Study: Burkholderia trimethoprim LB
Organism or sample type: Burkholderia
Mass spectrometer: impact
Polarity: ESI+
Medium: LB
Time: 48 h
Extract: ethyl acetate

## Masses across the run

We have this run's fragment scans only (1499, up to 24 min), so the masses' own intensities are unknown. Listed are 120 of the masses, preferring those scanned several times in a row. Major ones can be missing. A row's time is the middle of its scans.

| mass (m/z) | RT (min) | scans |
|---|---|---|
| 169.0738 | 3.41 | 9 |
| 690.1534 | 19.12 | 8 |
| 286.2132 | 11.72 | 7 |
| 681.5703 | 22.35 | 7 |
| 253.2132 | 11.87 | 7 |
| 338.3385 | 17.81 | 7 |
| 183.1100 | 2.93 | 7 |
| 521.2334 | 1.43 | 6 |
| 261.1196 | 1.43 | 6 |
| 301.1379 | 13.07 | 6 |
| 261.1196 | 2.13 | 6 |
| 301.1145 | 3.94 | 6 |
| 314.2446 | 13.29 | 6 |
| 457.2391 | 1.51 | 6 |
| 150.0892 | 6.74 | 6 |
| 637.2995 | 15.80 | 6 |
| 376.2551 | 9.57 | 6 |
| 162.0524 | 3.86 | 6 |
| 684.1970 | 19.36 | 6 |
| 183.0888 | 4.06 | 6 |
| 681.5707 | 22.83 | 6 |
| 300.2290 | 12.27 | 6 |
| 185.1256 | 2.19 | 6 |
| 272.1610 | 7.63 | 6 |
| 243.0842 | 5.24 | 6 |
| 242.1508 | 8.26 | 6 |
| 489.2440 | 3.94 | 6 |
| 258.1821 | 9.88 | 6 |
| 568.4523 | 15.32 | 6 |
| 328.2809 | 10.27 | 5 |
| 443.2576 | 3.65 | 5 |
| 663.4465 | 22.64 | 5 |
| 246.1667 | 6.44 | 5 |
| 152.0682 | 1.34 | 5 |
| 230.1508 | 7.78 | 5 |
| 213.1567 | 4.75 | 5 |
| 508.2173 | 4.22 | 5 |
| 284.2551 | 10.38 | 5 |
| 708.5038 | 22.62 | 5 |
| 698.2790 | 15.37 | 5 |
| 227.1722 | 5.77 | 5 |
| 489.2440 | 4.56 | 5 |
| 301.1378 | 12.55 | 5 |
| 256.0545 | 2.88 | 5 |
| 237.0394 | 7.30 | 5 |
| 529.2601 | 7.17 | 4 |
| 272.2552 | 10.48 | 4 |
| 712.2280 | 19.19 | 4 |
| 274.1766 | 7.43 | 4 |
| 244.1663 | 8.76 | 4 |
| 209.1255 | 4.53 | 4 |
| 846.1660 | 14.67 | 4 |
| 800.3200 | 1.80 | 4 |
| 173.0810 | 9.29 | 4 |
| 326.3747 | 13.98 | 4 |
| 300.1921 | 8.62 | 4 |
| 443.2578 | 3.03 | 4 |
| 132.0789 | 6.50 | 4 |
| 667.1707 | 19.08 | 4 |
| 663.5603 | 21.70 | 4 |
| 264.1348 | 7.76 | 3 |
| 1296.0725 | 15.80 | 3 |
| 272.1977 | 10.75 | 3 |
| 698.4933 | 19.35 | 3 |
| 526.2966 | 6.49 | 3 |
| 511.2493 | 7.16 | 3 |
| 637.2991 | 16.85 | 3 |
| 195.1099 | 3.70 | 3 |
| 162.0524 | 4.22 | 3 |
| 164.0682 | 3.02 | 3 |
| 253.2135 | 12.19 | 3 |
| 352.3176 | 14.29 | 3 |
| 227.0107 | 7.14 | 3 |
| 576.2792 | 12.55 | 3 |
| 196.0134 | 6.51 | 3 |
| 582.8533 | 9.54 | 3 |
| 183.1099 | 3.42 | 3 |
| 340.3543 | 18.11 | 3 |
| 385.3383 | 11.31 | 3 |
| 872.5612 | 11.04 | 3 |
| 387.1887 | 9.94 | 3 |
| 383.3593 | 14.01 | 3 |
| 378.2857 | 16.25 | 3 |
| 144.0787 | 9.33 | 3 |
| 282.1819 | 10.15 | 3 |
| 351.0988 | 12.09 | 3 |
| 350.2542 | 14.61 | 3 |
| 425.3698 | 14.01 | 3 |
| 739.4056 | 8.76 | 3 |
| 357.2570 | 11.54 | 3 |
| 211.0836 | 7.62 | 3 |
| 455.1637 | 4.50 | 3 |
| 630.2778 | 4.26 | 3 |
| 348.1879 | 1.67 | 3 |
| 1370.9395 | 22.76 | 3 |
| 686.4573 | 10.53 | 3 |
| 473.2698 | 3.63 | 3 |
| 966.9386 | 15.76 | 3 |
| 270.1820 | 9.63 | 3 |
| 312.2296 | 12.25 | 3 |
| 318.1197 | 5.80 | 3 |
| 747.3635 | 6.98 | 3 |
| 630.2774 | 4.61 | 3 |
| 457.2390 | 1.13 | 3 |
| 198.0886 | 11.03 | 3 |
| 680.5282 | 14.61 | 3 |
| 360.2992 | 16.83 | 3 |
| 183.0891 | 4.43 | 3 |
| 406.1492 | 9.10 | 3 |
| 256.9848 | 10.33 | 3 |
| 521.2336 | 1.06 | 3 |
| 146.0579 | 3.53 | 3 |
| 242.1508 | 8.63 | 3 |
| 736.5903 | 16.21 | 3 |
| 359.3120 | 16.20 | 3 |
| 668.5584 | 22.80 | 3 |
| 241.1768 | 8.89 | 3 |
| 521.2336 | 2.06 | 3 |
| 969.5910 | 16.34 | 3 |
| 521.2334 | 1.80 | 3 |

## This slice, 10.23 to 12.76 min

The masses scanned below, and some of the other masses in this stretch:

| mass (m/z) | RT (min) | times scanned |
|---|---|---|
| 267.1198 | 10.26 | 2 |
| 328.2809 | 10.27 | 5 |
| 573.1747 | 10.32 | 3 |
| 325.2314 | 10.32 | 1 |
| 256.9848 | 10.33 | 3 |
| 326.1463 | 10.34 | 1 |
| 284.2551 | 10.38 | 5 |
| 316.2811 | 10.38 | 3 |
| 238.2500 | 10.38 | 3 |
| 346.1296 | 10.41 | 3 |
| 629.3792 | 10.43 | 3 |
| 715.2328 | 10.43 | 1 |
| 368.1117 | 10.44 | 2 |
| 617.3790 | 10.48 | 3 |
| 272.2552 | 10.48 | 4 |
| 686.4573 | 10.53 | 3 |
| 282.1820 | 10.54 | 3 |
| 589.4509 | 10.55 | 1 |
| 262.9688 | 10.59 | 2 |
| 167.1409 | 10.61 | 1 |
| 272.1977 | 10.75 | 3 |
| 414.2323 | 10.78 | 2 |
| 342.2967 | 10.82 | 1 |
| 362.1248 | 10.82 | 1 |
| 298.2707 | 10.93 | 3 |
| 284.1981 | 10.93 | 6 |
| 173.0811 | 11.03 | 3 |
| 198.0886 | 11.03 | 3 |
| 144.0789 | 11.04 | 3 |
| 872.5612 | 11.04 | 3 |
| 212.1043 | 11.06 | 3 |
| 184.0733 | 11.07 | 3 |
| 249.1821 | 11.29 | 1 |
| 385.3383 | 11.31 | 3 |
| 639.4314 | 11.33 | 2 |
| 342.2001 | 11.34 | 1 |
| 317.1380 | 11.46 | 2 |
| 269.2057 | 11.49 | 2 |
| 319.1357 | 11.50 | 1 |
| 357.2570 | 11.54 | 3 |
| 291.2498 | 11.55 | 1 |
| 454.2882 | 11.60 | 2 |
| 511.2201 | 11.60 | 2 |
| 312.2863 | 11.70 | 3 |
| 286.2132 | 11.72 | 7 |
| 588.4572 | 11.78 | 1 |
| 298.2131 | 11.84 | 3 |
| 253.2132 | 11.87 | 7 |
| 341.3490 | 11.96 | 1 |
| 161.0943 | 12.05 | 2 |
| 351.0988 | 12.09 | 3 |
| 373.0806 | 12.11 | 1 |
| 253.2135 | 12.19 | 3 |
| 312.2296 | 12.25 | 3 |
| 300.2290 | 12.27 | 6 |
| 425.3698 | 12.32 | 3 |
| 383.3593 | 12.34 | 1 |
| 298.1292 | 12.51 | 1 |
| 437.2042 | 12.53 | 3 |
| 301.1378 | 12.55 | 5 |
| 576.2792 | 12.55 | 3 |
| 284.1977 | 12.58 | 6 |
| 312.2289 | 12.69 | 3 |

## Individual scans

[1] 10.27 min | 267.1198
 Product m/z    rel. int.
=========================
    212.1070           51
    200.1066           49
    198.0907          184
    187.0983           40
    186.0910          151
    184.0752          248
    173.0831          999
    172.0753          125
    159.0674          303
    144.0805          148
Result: Likely calcium adduct ion: CaC8H23N2O5+. (p = 0.66)

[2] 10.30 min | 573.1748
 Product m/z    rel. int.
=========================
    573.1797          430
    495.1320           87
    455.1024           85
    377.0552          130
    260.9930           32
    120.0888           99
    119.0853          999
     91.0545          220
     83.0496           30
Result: Small ions: 119.0853 C9H11+, 91.0545 C7H7+. Often a marker: 91.0545 (benzyl or tropylium); isomers are possible. Formula: undetermined. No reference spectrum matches.

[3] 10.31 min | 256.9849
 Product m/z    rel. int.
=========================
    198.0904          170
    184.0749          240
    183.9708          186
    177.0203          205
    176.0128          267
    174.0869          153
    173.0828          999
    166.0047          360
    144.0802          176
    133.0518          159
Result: Mass differences fit HPO3 to 177.0203. Formula: undetermined. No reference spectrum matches.

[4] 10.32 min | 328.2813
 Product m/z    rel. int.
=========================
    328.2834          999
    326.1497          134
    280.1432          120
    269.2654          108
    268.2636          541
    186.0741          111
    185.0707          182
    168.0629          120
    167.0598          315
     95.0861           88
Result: Ion formula C19H38NO3+; adduct and structure open.

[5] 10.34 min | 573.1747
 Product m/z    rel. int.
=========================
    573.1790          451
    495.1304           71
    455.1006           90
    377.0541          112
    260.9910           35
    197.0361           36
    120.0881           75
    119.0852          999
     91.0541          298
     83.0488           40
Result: Small ions: 91.0541 C7H7+. Often a marker: 91.0541 (benzyl or tropylium); isomers are possible. Candidate ion formulas, none certain: C20H33N2O17+, score 0.11. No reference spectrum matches.

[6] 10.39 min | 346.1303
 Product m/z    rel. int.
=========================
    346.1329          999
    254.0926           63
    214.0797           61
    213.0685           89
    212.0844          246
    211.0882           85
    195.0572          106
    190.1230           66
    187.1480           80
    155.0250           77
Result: Candidate ion formulas, none certain: C17H21N3O3P+, score 0.09. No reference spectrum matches.

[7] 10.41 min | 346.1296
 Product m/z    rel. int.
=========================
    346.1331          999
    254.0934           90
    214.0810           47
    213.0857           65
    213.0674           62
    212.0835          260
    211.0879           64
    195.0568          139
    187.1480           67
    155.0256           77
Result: Likely calcium adduct ion: CaC14H27N2O3Cl+. (p = 0.55)

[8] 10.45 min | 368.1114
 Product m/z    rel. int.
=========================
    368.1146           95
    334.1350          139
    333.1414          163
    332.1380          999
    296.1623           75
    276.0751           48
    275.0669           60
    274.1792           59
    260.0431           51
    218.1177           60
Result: Candidate ion formulas, none certain: C18H18ClF3N3+, score 0.31. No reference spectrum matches.

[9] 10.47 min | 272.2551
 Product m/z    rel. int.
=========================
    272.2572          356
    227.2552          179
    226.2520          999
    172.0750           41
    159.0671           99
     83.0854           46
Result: [M+H]+ of C16H33NO2; a weak lead is 2-aminohexadecanoic acid, CCCCCCCCCCCCCCC(N)C(=O)O or something close to it. (p = 0.52). Class: Carboxylic acids and derivatives.
Fragment ions: 83.0854 C6H11+ | 226.2520 C15H32N+ | 272.2572 precursor

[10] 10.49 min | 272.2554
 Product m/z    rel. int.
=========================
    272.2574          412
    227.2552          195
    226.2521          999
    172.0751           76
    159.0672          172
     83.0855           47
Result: Tentative composition C16H34NO2+. This scan alone may not settle the call. (p = 0.59).
Fragment ions: 83.0855 C6H11+ | 226.2521 C15H32N+ | 272.2574 precursor
Chance of each structure for C16H33NO2 [M+H]+: 2-aminohexadecanoic acid, CCCCCCCCCCCCCCC(N)C(=O)O (27%) | other (73%)

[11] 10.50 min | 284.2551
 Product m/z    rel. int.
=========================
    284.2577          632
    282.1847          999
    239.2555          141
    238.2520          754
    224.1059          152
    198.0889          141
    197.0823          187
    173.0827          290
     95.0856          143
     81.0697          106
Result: Ion C17H34NO2+, likely [M+H]+ of C17H33NO2; structure open.

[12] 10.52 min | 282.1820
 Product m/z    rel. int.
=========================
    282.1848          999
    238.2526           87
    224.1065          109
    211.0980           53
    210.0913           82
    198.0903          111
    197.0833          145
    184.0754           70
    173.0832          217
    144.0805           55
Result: Small ions: 144.0805 C10H10N+. Formula: undetermined. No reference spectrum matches.

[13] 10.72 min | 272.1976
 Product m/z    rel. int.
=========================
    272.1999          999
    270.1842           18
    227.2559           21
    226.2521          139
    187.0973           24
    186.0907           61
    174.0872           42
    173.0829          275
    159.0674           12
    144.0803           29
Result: [M+H]+ of C18H25NO; a weak lead is 3-methyl-2-octyl-1H-quinolin-4-one, CCCCCCCCc1[nH]c2ccccc2c(=O)c1C or something close to it. (p = 0.52). Class: Quinolines and derivatives.
Fragment ions: 144.0803 C10H10N+ | 186.0907 C12H12NO+ | 272.1999 precursor
Chance of each structure for C18H25NO [M+H]+: 3-methyl-2-octyl-1H-quinolin-4-one, CCCCCCCCc1[nH]c2ccccc2c(=O)c1C (42%) | 3-methyl-2-(3-methylheptyl)-1H-quinolin-4-one, CCCCC(C)CCc1[nH]c2ccccc2c(=O)c1C (6%) | 2-methyl-3-octyl-1H-quinolin-4-one, CCCCCCCCc1c(C)[nH]c2ccccc2c1=O (4%) | 1-methyl-2-octylquinolin-4-one, CCCCCCCCc1cc(=O)c2ccccc2n1C (4%) | other (44%)

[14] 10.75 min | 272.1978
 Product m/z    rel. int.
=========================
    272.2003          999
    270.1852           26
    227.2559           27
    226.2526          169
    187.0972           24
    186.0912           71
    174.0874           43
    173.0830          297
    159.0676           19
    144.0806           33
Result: [M+H]+ of C18H25NO; a weak lead is 3-methyl-2-octyl-1H-quinolin-4-one, CCCCCCCCc1[nH]c2ccccc2c(=O)c1C or something close to it. (p = 0.52). Class: Quinolines and derivatives.
Fragment ions: 144.0806 C10H10N+ | 186.0912 C12H12NO+ | 272.2003 precursor
Chance of each structure for C18H25NO [M+H]+: 3-methyl-2-octyl-1H-quinolin-4-one, CCCCCCCCc1[nH]c2ccccc2c(=O)c1C (42%) | 3-methyl-2-(3-methylheptyl)-1H-quinolin-4-one, CCCCC(C)CCc1[nH]c2ccccc2c(=O)c1C (6%) | 2-methyl-3-octyl-1H-quinolin-4-one, CCCCCCCCc1c(C)[nH]c2ccccc2c1=O (4%) | 1-methyl-2-octylquinolin-4-one, CCCCCCCCc1cc(=O)c2ccccc2n1C (4%) | other (44%)

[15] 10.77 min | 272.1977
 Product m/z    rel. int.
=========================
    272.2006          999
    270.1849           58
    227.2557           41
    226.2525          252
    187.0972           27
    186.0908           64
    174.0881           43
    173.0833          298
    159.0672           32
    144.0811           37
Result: [M+H]+ of C18H25NO; a weak lead is 3-methyl-2-octyl-1H-quinolin-4-one, CCCCCCCCc1[nH]c2ccccc2c(=O)c1C or something close to it. (p = 0.52). Class: Quinolines and derivatives.
Fragment ions: 144.0811 C10H10N+ | 186.0908 C12H12NO+ | 272.2006 precursor
Chance of each structure for C18H25NO [M+H]+: 3-methyl-2-octyl-1H-quinolin-4-one, CCCCCCCCc1[nH]c2ccccc2c(=O)c1C (42%) | 3-methyl-2-(3-methylheptyl)-1H-quinolin-4-one, CCCCC(C)CCc1[nH]c2ccccc2c(=O)c1C (6%) | 2-methyl-3-octyl-1H-quinolin-4-one, CCCCCCCCc1c(C)[nH]c2ccccc2c1=O (4%) | 1-methyl-2-octylquinolin-4-one, CCCCCCCCc1cc(=O)c2ccccc2n1C (4%) | other (44%)

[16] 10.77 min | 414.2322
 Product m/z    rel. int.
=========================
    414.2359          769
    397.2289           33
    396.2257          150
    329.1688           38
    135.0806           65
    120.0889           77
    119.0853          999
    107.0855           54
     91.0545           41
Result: Small ions: 119.0853 C9H11+, 107.0855 C8H11+. Candidate ion formulas, none certain: C17H36NO10+, score 0.33. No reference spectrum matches.

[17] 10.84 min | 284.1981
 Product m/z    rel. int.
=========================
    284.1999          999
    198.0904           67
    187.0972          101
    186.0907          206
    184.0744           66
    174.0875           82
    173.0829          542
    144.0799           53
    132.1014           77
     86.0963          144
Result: Tentatively 3-methyl-2-[(E)-non-2-enyl]-1H-quinolin-4-one, CCCCCCC=CCc1[nH]c2ccccc2c(=O)c1C (C19H25NO, [M+H]+). (p = 0.60).
Fragment ions: 86.0963 C5H12N+ | 144.0799 C10H10N+ | 186.0907 C12H12NO+ | 198.0904 C13H12NO+ | 284.1999 precursor
Chance of each structure for C19H25NO [M+H]+: 3-methyl-2-[(E)-non-2-enyl]-1H-quinolin-4-one, CCCCCCC=CCc1[nH]c2ccccc2c(=O)c1C (60%) | 2-methyl-3-[(Z)-non-2-enyl]-1H-quinolin-4-one, CCCCCCC=CCc1c(C)[nH]c2ccccc2c1=O (6%) | other (34%)

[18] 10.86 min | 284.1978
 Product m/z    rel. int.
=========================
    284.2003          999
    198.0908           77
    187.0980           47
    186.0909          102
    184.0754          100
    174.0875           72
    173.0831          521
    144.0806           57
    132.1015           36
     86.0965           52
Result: Tentatively 3-methyl-2-[(E)-non-2-enyl]-1H-quinolin-4-one, CCCCCCC=CCc1[nH]c2ccccc2c(=O)c1C (C19H25NO, [M+H]+). (p = 0.62). Class: Quinolines and derivatives.
Fragment ions: 86.0965 C5H12N+ | 144.0806 C10H10N+ | 184.0754 C12H10NO+ | 186.0909 C12H12NO+ | 198.0908 C13H12NO+ | 284.2003 precursor
Chance of each structure for C19H25NO [M+H]+: 3-methyl-2-[(E)-non-2-enyl]-1H-quinolin-4-one, CCCCCCC=CCc1[nH]c2ccccc2c(=O)c1C (62%) | 2-methyl-3-[(Z)-non-2-enyl]-1H-quinolin-4-one, CCCCCCC=CCc1c(C)[nH]c2ccccc2c1=O (6%) | other (32%)

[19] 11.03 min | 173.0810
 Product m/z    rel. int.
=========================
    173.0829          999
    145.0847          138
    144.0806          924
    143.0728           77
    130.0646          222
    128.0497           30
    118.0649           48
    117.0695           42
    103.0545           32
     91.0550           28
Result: Small ions: 118.0649 C8H8N+. Formula: undetermined. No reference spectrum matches.

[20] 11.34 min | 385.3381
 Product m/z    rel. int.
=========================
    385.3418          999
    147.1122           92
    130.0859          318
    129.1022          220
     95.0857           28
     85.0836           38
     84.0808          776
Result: Likely Lys-C16:0, CCCCCCCCCCCCCCCC(=O)NC(CCCCN)C(=O)O or a close isomer (C22H44N2O3, [M+H]+). (p = 0.76). Class: Carboxylic acids and derivatives.
Fragment ions: 84.0808 C5H10N+ | 129.1022 C6H13N2O+ | 130.0859 C6H12NO2+ | 147.1122 C6H15N2O2+ | 385.3418 precursor

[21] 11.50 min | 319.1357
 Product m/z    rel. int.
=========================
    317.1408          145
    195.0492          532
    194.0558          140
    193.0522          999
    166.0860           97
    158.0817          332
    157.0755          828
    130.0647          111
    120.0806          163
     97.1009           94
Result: Small ions: 120.0806 C8H10N+, 97.1009 C7H13+. Often a marker: 120.0806 (phenylalanine immonium); isomers are possible. Formula: undetermined. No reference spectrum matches.

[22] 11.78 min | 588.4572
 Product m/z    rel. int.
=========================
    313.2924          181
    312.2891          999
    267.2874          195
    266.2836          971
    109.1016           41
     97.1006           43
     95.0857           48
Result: Tentatively HMNQ, CCCCCCCCCc1[nH]c2ccccc2c(=O)c1C (C19H27NO, [2M+NH4]+). (p = 0.64). Class: Quinolines and derivatives. Another ion of the same compound would help confirm this.
Fragment ions: 95.0857 C7H11+ | 97.1006 C7H13+ | 109.1016 C8H13+ | 266.2836 C18H36N+ | 312.2891 C19H38NO2+

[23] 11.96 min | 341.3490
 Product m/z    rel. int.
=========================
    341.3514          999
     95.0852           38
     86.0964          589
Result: Ion formula C21H45N2O+; adduct and structure open. (p = 0.96).
Fragment ions: 86.0964 C5H12N+ | 95.0852 C7H11+ | 341.3514 precursor

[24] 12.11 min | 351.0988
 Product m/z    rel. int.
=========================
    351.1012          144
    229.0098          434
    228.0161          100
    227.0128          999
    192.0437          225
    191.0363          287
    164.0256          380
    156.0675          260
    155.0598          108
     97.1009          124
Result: Tentative composition C18H21Cl2N2O+. (p = 0.62).
Fragment ions: 97.1009 C7H13+ | 155.0598 C10H7N2+ | 164.0256 C9H7ClN+ | 191.0363 C10H8ClN2+ | 227.0128 C10H9Cl2N2+ | 351.1012 precursor

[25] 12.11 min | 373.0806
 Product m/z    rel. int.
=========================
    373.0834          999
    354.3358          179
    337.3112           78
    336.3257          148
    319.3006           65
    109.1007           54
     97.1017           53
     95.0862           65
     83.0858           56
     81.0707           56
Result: Small ions: 97.1017 C7H13+, 95.0862 C7H11+, 83.0858 C6H11+, 81.0707 C6H9+. Formula: undetermined. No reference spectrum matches.

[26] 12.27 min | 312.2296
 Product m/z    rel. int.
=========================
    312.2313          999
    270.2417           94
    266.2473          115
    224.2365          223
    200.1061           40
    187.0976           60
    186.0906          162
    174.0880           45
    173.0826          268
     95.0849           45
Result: Ion C21H30NO+, likely [M+H]+ of C21H29NO; structure open. (p = 0.96).
Fragment ions: 95.0849 C7H11+ | 186.0906 C12H12NO+ | 200.1061 C13H14NO+ | 312.2313 precursor
Chance of each structure for C21H29NO [M+H]+: CCCCCCC=CCCCc1cc(=O)c2ccccc2n1C (in silico) (12%) | CCCCCCCCC=CCc1[nH]c2ccccc2c(=O)c1C (4%) | other (84%)

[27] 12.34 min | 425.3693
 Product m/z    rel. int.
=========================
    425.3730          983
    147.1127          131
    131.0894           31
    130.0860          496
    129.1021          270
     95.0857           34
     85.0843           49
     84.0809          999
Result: Ion C25H49N2O3+, likely [M+H]+ of C25H48N2O3; structure open. (p = 0.98).
Fragment ions: 84.0809 C5H10N+ | 129.1021 C6H13N2O+ | 130.0860 C6H12NO2+ | 147.1127 C6H15N2O2+ | 425.3730 precursor

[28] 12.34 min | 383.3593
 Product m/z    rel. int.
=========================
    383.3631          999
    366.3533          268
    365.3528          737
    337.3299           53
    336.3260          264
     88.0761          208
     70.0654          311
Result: Ion C23H47N2O2+, likely [M+H]+ of C23H46N2O2; structure open. (p = 0.93).
Fragment ions: 70.0654 C4H8N+ | 88.0761 C4H10NO+ | 336.3260 C22H42NO+ | 365.3528 C23H45N2O+ | 383.3631 precursor

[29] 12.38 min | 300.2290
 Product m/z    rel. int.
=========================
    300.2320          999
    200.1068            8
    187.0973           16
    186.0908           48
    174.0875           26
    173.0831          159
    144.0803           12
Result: Ion C20H30NO+, likely [M+H]+ of C20H29NO; structure open. (p = 0.99). Class: Quinolines and derivatives.
Fragment ions: 144.0803 C10H10N+ | 186.0908 C12H12NO+ | 200.1068 C13H14NO+ | 300.2320 precursor
Chance of each structure for C20H29NO [M+H]+: 1-methyl-2-n-decylquinolin-4(1h)-one, CCCCCCCCCCc1cc(=O)c2ccccc2n1C (14%) | other (86%)

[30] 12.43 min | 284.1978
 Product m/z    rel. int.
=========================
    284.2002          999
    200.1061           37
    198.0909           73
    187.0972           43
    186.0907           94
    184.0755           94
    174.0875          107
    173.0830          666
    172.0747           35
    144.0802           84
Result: Tentatively 3-methyl-2-[(E)-non-2-enyl]-1H-quinolin-4-one, CCCCCCC=CCc1[nH]c2ccccc2c(=O)c1C (C19H25NO, [M+H]+). (p = 0.62). Class: Quinolines and derivatives.
Fragment ions: 144.0802 C10H10N+ | 172.0747 C11H10NO+ | 184.0755 C12H10NO+ | 186.0907 C12H12NO+ | 198.0909 C13H12NO+ | 200.1061 C13H14NO+ | 284.2002 precursor
Chance of each structure for C19H25NO [M+H]+: 3-methyl-2-[(E)-non-2-enyl]-1H-quinolin-4-one, CCCCCCC=CCc1[nH]c2ccccc2c(=O)c1C (62%) | 2-methyl-3-[(Z)-non-2-enyl]-1H-quinolin-4-one, CCCCCCC=CCc1c(C)[nH]c2ccccc2c1=O (6%) | other (32%)

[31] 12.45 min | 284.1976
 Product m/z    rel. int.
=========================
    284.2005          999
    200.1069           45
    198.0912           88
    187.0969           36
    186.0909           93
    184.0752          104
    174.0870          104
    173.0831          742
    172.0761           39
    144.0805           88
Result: Tentatively 3-methyl-2-[(E)-non-2-enyl]-1H-quinolin-4-one, CCCCCCC=CCc1[nH]c2ccccc2c(=O)c1C (C19H25NO, [M+H]+). (p = 0.62). Class: Quinolines and derivatives.
Fragment ions: 144.0805 C10H10N+ | 172.0761 C11H10NO+ | 184.0752 C12H10NO+ | 186.0909 C12H12NO+ | 198.0912 C13H12NO+ | 200.1069 C13H14NO+ | 284.2005 precursor
Chance of each structure for C19H25NO [M+H]+: 3-methyl-2-[(E)-non-2-enyl]-1H-quinolin-4-one, CCCCCCC=CCc1[nH]c2ccccc2c(=O)c1C (62%) | 2-methyl-3-[(Z)-non-2-enyl]-1H-quinolin-4-one, CCCCCCC=CCc1c(C)[nH]c2ccccc2c1=O (6%) | other (32%)

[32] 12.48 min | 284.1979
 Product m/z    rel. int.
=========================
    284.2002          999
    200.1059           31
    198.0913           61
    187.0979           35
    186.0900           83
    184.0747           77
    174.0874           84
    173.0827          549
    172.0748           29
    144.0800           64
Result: Tentatively 3-methyl-2-[(E)-non-2-enyl]-1H-quinolin-4-one, CCCCCCC=CCc1[nH]c2ccccc2c(=O)c1C (C19H25NO, [M+H]+). (p = 0.62). Class: Quinolines and derivatives.
Fragment ions: 144.0800 C10H10N+ | 172.0748 C11H10NO+ | 184.0747 C12H10NO+ | 186.0900 C12H12NO+ | 198.0913 C13H12NO+ | 200.1059 C13H14NO+ | 284.2002 precursor
Chance of each structure for C19H25NO [M+H]+: 3-methyl-2-[(E)-non-2-enyl]-1H-quinolin-4-one, CCCCCCC=CCc1[nH]c2ccccc2c(=O)c1C (62%) | 2-methyl-3-[(Z)-non-2-enyl]-1H-quinolin-4-one, CCCCCCC=CCc1c(C)[nH]c2ccccc2c1=O (6%) | other (32%)

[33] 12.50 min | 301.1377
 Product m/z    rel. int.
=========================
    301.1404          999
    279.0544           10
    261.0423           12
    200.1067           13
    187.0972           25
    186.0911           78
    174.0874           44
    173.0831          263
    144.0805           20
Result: Small ions: 144.0805 C10H10N+. Candidate ion formulas, none certain: C13H21N2O6+, score 0.11. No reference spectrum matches.

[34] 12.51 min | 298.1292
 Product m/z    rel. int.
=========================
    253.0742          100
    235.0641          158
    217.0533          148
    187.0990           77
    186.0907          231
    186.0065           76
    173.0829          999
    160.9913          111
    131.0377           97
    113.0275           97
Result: Likely calcium adduct ion: CaC13H24NO4+. (p = 0.72)

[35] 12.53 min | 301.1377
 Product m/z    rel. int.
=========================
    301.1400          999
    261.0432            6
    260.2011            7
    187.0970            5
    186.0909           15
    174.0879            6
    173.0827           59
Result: Candidate ion formulas, none certain: C13H21N2O6+, score 0.08. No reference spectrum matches.

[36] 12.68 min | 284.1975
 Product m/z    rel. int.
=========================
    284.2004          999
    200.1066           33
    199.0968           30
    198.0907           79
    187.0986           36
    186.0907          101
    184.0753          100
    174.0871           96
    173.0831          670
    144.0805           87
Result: Tentatively 3-methyl-2-[(E)-non-2-enyl]-1H-quinolin-4-one, CCCCCCC=CCc1[nH]c2ccccc2c(=O)c1C (C19H25NO, [M+H]+). (p = 0.62). Class: Quinolines and derivatives.
Fragment ions: 144.0805 C10H10N+ | 184.0753 C12H10NO+ | 186.0907 C12H12NO+ | 198.0907 C13H12NO+ | 200.1066 C13H14NO+ | 284.2004 precursor
Chance of each structure for C19H25NO [M+H]+: 3-methyl-2-[(E)-non-2-enyl]-1H-quinolin-4-one, CCCCCCC=CCc1[nH]c2ccccc2c(=O)c1C (62%) | 2-methyl-3-[(Z)-non-2-enyl]-1H-quinolin-4-one, CCCCCCC=CCc1c(C)[nH]c2ccccc2c1=O (6%) | other (32%)

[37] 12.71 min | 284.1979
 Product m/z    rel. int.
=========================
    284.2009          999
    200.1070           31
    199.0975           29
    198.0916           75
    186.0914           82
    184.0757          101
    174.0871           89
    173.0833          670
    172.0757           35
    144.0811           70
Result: Tentatively 3-methyl-2-[(E)-non-2-enyl]-1H-quinolin-4-one, CCCCCCC=CCc1[nH]c2ccccc2c(=O)c1C (C19H25NO, [M+H]+). (p = 0.62). Class: Quinolines and derivatives.
Fragment ions: 144.0811 C10H10N+ | 172.0757 C11H10NO+ | 184.0757 C12H10NO+ | 186.0914 C12H12NO+ | 198.0916 C13H12NO+ | 200.1070 C13H14NO+ | 284.2009 precursor
Chance of each structure for C19H25NO [M+H]+: 3-methyl-2-[(E)-non-2-enyl]-1H-quinolin-4-one, CCCCCCC=CCc1[nH]c2ccccc2c(=O)c1C (62%) | 2-methyl-3-[(Z)-non-2-enyl]-1H-quinolin-4-one, CCCCCCC=CCc1c(C)[nH]c2ccccc2c1=O (6%) | other (32%)

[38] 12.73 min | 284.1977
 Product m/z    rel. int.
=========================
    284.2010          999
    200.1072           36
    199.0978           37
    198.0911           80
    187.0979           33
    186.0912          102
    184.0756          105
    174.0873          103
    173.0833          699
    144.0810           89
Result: Tentatively 3-methyl-2-[(E)-non-2-enyl]-1H-quinolin-4-one, CCCCCCC=CCc1[nH]c2ccccc2c(=O)c1C (C19H25NO, [M+H]+). (p = 0.62).
Fragment ions: 144.0810 C10H10N+ | 184.0756 C12H10NO+ | 186.0912 C12H12NO+ | 198.0911 C13H12NO+ | 200.1072 C13H14NO+ | 284.2010 precursor
Chance of each structure for C19H25NO [M+H]+: 3-methyl-2-[(E)-non-2-enyl]-1H-quinolin-4-one, CCCCCCC=CCc1[nH]c2ccccc2c(=O)c1C (62%) | 2-methyl-3-[(Z)-non-2-enyl]-1H-quinolin-4-one, CCCCCCC=CCc1c(C)[nH]c2ccccc2c1=O (6%) | other (32%)

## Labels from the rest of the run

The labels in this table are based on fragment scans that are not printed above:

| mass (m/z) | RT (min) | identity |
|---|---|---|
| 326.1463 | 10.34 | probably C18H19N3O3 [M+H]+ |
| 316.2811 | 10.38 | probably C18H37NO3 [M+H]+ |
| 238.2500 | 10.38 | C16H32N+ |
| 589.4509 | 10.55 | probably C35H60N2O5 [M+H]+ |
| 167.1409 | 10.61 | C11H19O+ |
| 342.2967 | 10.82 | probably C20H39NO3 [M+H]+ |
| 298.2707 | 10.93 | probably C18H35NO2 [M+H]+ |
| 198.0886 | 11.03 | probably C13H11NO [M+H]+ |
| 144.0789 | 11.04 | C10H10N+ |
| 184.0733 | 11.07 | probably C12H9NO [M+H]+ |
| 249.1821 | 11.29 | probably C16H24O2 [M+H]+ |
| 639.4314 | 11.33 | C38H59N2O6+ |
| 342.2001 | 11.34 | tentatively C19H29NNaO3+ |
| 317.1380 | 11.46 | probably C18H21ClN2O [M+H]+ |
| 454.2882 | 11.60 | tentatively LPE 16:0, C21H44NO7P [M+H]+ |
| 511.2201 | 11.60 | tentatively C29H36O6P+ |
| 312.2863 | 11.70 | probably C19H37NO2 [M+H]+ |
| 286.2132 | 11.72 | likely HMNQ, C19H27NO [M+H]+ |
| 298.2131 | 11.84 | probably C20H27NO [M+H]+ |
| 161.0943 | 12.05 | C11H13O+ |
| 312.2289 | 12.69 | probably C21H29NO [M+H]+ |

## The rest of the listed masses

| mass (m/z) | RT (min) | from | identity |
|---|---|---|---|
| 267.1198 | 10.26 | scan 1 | probably a calcium adduct ion |
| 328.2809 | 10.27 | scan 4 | probably C19H38NO3+ |
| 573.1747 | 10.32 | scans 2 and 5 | not assigned |
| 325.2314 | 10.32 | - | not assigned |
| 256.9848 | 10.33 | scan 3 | not assigned |
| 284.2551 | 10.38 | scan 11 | probably C17H33NO2 [M+H]+ |
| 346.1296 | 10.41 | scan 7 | probably a calcium adduct ion |
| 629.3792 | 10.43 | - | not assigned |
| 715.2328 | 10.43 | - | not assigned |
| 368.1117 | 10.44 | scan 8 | not assigned |
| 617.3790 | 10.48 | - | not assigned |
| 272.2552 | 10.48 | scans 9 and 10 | tentatively 2-aminohexadecanoic acid or an isomer, C16H33NO2 [M+H]+ |
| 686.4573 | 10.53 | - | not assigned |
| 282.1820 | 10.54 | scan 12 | not assigned |
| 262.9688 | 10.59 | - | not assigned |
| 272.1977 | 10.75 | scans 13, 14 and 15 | tentatively 3-methyl-2-octyl-1H-quinolin-4-one or an isomer, C18H25NO [M+H]+ |
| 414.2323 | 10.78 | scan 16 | not assigned |
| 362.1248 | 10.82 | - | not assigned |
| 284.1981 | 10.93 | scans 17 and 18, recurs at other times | tentatively 3-methyl-2-[(E)-non-2-enyl]-1H-quinolin-4-one, C19H25NO [M+H]+ (perhaps background, or a peak's tail) |
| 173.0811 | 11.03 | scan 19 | not assigned |
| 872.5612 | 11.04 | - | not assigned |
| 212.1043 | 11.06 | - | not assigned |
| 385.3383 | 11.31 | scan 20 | likely Lys-C16:0 or an isomer, C22H44N2O3 [M+H]+ |
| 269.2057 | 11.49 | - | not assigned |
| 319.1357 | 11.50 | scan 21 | not assigned |
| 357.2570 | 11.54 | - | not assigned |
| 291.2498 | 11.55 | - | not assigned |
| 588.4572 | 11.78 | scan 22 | tentatively HMNQ, C19H27NO [2M+NH4]+ |
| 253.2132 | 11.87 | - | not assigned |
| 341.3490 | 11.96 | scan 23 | C21H45N2O+ |
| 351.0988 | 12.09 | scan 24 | tentatively C18H21Cl2N2O+ |
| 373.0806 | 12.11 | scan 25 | not assigned |
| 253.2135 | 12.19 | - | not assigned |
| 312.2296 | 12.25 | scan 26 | probably C21H29NO [M+H]+ |
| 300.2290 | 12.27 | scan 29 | probably C20H29NO [M+H]+ |
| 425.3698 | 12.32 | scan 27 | probably C25H48N2O3 [M+H]+ |
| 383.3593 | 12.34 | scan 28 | probably C23H46N2O2 [M+H]+ |
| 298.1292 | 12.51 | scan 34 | probably a calcium adduct ion |
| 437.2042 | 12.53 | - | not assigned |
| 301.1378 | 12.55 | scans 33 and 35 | not assigned |
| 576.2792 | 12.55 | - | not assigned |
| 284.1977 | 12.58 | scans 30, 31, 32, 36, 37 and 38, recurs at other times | tentatively 3-methyl-2-[(E)-non-2-enyl]-1H-quinolin-4-one, C19H25NO [M+H]+ (perhaps background, or a peak's tail) |